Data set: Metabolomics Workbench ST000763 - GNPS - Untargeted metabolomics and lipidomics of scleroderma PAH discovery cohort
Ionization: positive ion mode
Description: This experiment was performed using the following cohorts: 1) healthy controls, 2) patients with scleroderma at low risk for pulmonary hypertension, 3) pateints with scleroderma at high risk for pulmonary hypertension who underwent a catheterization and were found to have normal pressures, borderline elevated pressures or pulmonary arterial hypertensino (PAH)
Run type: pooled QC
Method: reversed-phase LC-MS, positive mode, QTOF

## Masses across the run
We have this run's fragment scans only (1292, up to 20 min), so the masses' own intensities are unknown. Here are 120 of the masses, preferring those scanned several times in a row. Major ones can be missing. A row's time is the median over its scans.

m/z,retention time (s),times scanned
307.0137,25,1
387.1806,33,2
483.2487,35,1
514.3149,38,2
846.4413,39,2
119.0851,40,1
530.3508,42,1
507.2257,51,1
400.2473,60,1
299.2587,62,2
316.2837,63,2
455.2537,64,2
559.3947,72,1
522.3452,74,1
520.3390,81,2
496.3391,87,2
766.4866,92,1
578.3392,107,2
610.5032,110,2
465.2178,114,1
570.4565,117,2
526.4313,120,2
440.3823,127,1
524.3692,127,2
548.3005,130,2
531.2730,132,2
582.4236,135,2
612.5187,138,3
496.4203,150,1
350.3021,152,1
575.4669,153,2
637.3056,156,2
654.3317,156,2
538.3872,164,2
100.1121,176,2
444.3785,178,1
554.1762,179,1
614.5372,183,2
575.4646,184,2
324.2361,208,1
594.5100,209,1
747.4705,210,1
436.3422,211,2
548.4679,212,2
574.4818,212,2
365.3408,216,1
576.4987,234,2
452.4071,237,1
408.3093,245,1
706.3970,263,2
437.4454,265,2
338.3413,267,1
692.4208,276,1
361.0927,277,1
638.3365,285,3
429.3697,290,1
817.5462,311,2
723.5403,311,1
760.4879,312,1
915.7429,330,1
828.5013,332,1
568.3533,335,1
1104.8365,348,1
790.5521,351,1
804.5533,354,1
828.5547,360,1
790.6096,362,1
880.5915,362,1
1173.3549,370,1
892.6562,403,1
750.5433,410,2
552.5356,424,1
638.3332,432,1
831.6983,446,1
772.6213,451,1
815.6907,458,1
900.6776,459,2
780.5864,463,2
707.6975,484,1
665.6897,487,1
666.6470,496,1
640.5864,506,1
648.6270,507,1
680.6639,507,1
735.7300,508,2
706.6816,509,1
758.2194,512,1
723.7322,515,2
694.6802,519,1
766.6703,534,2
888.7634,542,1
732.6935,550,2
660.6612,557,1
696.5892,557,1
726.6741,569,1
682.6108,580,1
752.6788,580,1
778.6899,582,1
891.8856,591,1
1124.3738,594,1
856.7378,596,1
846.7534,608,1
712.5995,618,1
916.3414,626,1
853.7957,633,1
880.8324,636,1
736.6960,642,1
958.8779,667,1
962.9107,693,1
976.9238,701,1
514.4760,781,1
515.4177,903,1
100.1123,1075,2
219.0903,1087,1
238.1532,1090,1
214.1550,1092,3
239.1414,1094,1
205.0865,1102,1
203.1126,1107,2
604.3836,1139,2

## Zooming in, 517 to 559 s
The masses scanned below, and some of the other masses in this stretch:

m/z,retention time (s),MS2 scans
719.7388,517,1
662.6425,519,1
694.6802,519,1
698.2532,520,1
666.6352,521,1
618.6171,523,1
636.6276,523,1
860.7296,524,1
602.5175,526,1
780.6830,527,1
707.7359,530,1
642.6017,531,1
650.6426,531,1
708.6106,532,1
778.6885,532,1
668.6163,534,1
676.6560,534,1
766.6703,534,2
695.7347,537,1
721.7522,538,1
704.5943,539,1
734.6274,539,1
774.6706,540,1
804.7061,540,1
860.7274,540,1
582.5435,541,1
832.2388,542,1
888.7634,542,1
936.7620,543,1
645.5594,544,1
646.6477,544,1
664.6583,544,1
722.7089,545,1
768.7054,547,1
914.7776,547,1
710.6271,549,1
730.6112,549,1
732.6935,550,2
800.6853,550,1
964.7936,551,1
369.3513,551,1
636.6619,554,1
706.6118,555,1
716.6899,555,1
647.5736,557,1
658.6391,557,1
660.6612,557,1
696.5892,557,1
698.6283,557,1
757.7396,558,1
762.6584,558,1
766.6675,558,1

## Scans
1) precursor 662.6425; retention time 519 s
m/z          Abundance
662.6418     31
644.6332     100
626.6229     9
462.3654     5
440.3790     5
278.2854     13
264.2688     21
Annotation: Tentatively the lipid Cer 43:2;O2 (C43H83NO3, [M+H]+).
Peak formulas, by exact mass:
662.6418 C43H84NO3+ (precursor)
644.6332 C43H82NO2+ loss of H2O
626.6229 C43H80NO+ loss of 2 H2O
278.2854 C19H36N+
264.2688 C18H34N+

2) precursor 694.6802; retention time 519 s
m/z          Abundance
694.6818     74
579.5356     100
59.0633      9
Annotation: Reads as inorganic or metal-containing ion.

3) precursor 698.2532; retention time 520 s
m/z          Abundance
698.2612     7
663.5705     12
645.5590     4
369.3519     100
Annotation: Reads as siloxane background ion. A better scan would help confirm this.

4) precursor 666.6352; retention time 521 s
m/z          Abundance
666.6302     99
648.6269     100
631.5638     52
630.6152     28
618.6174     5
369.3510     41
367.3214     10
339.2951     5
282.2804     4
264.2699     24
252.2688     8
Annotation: Losses from the precursor: H2O to 648.6269, 2 H2O to 630.6152.

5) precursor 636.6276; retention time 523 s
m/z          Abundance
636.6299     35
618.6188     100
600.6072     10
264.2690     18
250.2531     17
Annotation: Composition C41H82NO3+; not identified further.
Peak formulas, by exact mass:
636.6299 C41H82NO3+ (precursor)
618.6188 C41H80NO2+ loss of H2O
600.6072 C41H78NO+ loss of 2 H2O
264.2690 C18H34N+
250.2531 C17H32N+

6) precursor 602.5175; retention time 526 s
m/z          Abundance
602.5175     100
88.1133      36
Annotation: Tentative composition C38H68NO4+. A better scan would help confirm this.

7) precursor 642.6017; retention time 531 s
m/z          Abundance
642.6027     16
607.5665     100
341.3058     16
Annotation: Tentative composition C39H80NO5+.
Peak formulas, by exact mass:
642.6027 C39H80NO5+ (precursor)
607.5665 C39H75O4+ loss of H2O + NH3
341.3058 C21H41O3+

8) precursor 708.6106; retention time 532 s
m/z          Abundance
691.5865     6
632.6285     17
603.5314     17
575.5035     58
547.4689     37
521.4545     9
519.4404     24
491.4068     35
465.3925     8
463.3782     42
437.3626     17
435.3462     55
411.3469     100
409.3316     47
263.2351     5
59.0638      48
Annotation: [M+NH4]+ of TG 40:2, C43H78O6 (rule-based lipid annotation). Sum composition; the individual chains are not resolved.
Peak formulas, by exact mass:
691.5865 C43H79O6+ loss of NH3
575.5035 C37H67O4+
521.4545 C33H61O4+
519.4404 C33H59O4+
465.3925 C29H53O4+
463.3782 C29H51O4+
437.3626 C27H49O4+
435.3462 C27H47O4+
411.3469 C25H47O4+
409.3316 C25H45O4+

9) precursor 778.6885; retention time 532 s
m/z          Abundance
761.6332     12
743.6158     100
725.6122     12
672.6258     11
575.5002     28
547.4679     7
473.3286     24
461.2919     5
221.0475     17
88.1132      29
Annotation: Composition C48H92NO6+; not identified further. A better scan would help confirm this.

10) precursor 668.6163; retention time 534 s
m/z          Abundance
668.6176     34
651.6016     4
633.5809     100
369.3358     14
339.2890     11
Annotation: C41H82NO5+; most likely C41H78O5 as [M+NH4]+. No structure assigned. Class: Glycerolipids.
Peak formulas, by exact mass:
668.6176 C41H82NO5+ (precursor)
633.5809 C41H77O4+ loss of H2O + NH3
369.3358 C23H45O3+
339.2890 C21H39O3+

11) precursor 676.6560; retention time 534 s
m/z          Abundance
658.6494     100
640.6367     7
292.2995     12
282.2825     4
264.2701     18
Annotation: Tentatively the lipid Cer 44:2;O2 (C44H85NO3, [M+H]+).
Peak formulas, by exact mass:
658.6494 C44H84NO2+ loss of H2O
640.6367 C44H82NO+ loss of 2 H2O
292.2995 C20H38N+
264.2701 C18H34N+

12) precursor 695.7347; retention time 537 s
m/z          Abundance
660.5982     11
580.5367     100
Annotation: Reads as inorganic or metal-containing ion.

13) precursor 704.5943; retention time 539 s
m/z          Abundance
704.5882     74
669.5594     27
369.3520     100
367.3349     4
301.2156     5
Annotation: Losses from the precursor: H2O + NH3 to 669.5594. Ranked ion formulas (unconfirmed): C47H78NO3+, score 0.60. If right, neutral C47H77NO3, [M+H]+. If C47H78NO3+: fragment formulas: 669.5594 C47H73O2+, 369.3520 C27H45+, 367.3349 C27H43+, 301.2156 C20H29O2+.

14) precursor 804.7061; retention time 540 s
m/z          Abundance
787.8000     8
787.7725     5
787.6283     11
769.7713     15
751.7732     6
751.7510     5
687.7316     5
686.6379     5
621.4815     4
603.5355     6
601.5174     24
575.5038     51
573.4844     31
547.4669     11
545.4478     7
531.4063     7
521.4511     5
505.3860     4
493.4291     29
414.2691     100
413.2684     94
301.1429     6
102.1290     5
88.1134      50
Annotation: Composition C50H94NO6+; not identified further. A better scan would help confirm this.

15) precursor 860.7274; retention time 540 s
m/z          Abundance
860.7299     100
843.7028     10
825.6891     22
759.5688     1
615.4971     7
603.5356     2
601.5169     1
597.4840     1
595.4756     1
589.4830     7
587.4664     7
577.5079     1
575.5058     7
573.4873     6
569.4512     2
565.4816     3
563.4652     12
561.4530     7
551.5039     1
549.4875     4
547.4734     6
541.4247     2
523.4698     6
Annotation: C53H98NO7+; most likely C53H94O7 as [M+NH4]+. No structure assigned.
Peak formulas, by exact mass:
860.7299 C53H98NO7+ (precursor)
615.4971 C39H67O5+
603.5356 C39H71O4+
601.5169 C39H69O4+
589.4830 C37H65O5+
587.4664 C37H63O5+
575.5058 C37H67O4+
573.4873 C37H65O4+
565.4816 C35H65O5+
563.4652 C35H63O5+
561.4530 C35H61O5+
551.5039 C35H67O4+
549.4875 C35H65O4+
547.4734 C35H63O4+

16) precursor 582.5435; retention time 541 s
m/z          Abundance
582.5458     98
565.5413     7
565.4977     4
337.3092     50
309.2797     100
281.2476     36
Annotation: C36H72NO4+; most likely C36H68O4 as [M+NH4]+. No structure assigned.
Peak formulas, by exact mass:
582.5458 C36H72NO4+ (precursor)
337.3092 C22H41O2+
309.2797 C20H37O2+
281.2476 C18H33O2+

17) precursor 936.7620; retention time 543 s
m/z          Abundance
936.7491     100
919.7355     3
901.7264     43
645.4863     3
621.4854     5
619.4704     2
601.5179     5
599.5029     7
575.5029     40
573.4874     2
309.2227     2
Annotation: Composition C57H103NNaO7+; not identified further. Another ion of the same compound would help confirm this.
Peak formulas, by exact mass:
919.7355 C57H100NaO7+ loss of NH3
621.4854 C39H66NaO4+
619.4704 C39H64NaO4+
309.2227 C22H29O+

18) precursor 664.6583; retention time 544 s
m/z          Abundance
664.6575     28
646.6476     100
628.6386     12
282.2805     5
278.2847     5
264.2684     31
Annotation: ceramide; Cer 18:1;O2/25:0; C43H85NO3; [M+H]+.
Peak formulas, by exact mass:
664.6575 C43H86NO3+ (precursor)
646.6476 C43H84NO2+ loss of H2O
628.6386 C43H82NO+ loss of 2 H2O
282.2805 C18H36NO+
278.2847 C19H36N+
264.2684 C18H34N+

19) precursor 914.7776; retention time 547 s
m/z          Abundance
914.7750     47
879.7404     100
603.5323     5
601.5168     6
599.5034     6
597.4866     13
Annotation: C57H104NO7+; most likely C57H100O7 as [M+NH4]+. No structure assigned. Class: Glycerolipids.
Peak formulas, by exact mass:
914.7750 C57H104NO7+ (precursor)
879.7404 C57H99O6+ loss of H2O + NH3
601.5168 C39H69O4+
599.5034 C39H67O4+
597.4866 C39H65O4+

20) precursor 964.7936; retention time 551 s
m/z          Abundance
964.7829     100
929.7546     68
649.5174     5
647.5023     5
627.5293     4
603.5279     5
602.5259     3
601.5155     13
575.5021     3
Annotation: Tentative composition C61H106NO7+. A better scan would help confirm this.

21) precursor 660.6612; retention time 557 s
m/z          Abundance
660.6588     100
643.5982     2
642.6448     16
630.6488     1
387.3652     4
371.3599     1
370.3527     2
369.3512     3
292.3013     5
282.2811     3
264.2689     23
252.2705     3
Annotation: Cer 18:1;O2/26:0, C44H87NO3, [M+H-H2O]+; ceramide by its class-specific fragments.
Peak formulas, by exact mass:
660.6588 C44H86NO2+ (precursor)
292.3013 C20H38N+
282.2811 C18H36NO+
264.2689 C18H34N+
252.2705 C17H34N+

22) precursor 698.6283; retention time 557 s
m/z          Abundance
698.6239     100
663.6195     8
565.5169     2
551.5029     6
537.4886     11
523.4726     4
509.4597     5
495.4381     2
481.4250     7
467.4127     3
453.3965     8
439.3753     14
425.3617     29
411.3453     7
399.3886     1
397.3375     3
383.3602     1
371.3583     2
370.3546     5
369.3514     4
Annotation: Precursor ion composition C42H84NO6+; no structure assigned.
Peak formulas, by exact mass:
698.6239 C42H84NO6+ (precursor)
565.5169 C36H69O4+
551.5029 C35H67O4+
537.4886 C34H65O4+
523.4726 C33H63O4+
509.4597 C32H61O4+
481.4250 C30H57O4+
467.4127 C29H55O4+
453.3965 C28H53O4+
425.3617 C26H49O4+
369.3514 C27H45+

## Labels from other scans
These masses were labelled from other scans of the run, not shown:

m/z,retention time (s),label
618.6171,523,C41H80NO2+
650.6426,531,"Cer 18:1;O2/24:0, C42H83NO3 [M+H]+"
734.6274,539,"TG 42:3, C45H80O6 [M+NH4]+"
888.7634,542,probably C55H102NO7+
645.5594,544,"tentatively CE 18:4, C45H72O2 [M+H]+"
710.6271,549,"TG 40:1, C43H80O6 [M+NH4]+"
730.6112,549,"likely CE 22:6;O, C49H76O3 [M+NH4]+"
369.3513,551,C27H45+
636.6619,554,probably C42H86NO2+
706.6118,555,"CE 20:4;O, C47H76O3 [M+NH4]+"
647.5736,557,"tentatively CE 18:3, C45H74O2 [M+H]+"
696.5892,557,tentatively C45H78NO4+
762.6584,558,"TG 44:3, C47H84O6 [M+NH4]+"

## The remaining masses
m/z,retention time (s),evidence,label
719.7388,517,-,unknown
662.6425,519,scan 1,"tentatively Cer 43:2;O2, C43H83NO3 [M+H]+"
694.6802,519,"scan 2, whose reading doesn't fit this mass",unknown
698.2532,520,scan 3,probably a siloxane background ion
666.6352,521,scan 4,unknown
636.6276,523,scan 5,C41H82NO3+
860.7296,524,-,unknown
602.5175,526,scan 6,tentatively C38H68NO4+
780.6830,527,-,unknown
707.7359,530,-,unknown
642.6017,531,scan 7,tentatively C39H80NO5+
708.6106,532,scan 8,"TG 40:2, C43H78O6 [M+NH4]+"
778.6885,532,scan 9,probably C48H92NO6+
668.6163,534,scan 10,probably C41H78O5 [M+NH4]+
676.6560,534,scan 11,"tentatively Cer 44:2;O2, C44H85NO3 [M+H]+"
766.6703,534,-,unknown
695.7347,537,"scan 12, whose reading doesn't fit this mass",unknown
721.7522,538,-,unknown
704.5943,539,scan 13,unknown
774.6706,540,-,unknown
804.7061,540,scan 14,probably C50H94NO6+
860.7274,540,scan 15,probably C53H94O7 [M+NH4]+
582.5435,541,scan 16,probably C36H68O4 [M+NH4]+
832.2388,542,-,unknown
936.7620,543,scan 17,probably C57H103NNaO7+
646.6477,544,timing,probably [M+H-H2O]+ of the molecule that gives 664.6583 (Cer 18:1;O2/25:0)
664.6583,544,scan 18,"Cer 18:1;O2/25:0, C43H85NO3 [M+H]+"
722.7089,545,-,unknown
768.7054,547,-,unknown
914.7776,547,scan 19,probably C57H100O7 [M+NH4]+
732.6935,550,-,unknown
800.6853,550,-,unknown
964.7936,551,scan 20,tentatively C61H106NO7+
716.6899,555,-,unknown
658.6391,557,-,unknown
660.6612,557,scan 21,"Cer 18:1;O2/26:0, C44H87NO3 [M+H-H2O]+"
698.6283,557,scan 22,C42H84NO6+
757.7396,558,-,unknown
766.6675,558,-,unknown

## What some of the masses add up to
- At 544 s, 2 masses probably come from one molecule, Cer 18:1;O2/25:0 (C43H85NO3): 664.6583 [M+H]+ and 646.6477 [M+H-H2O]+.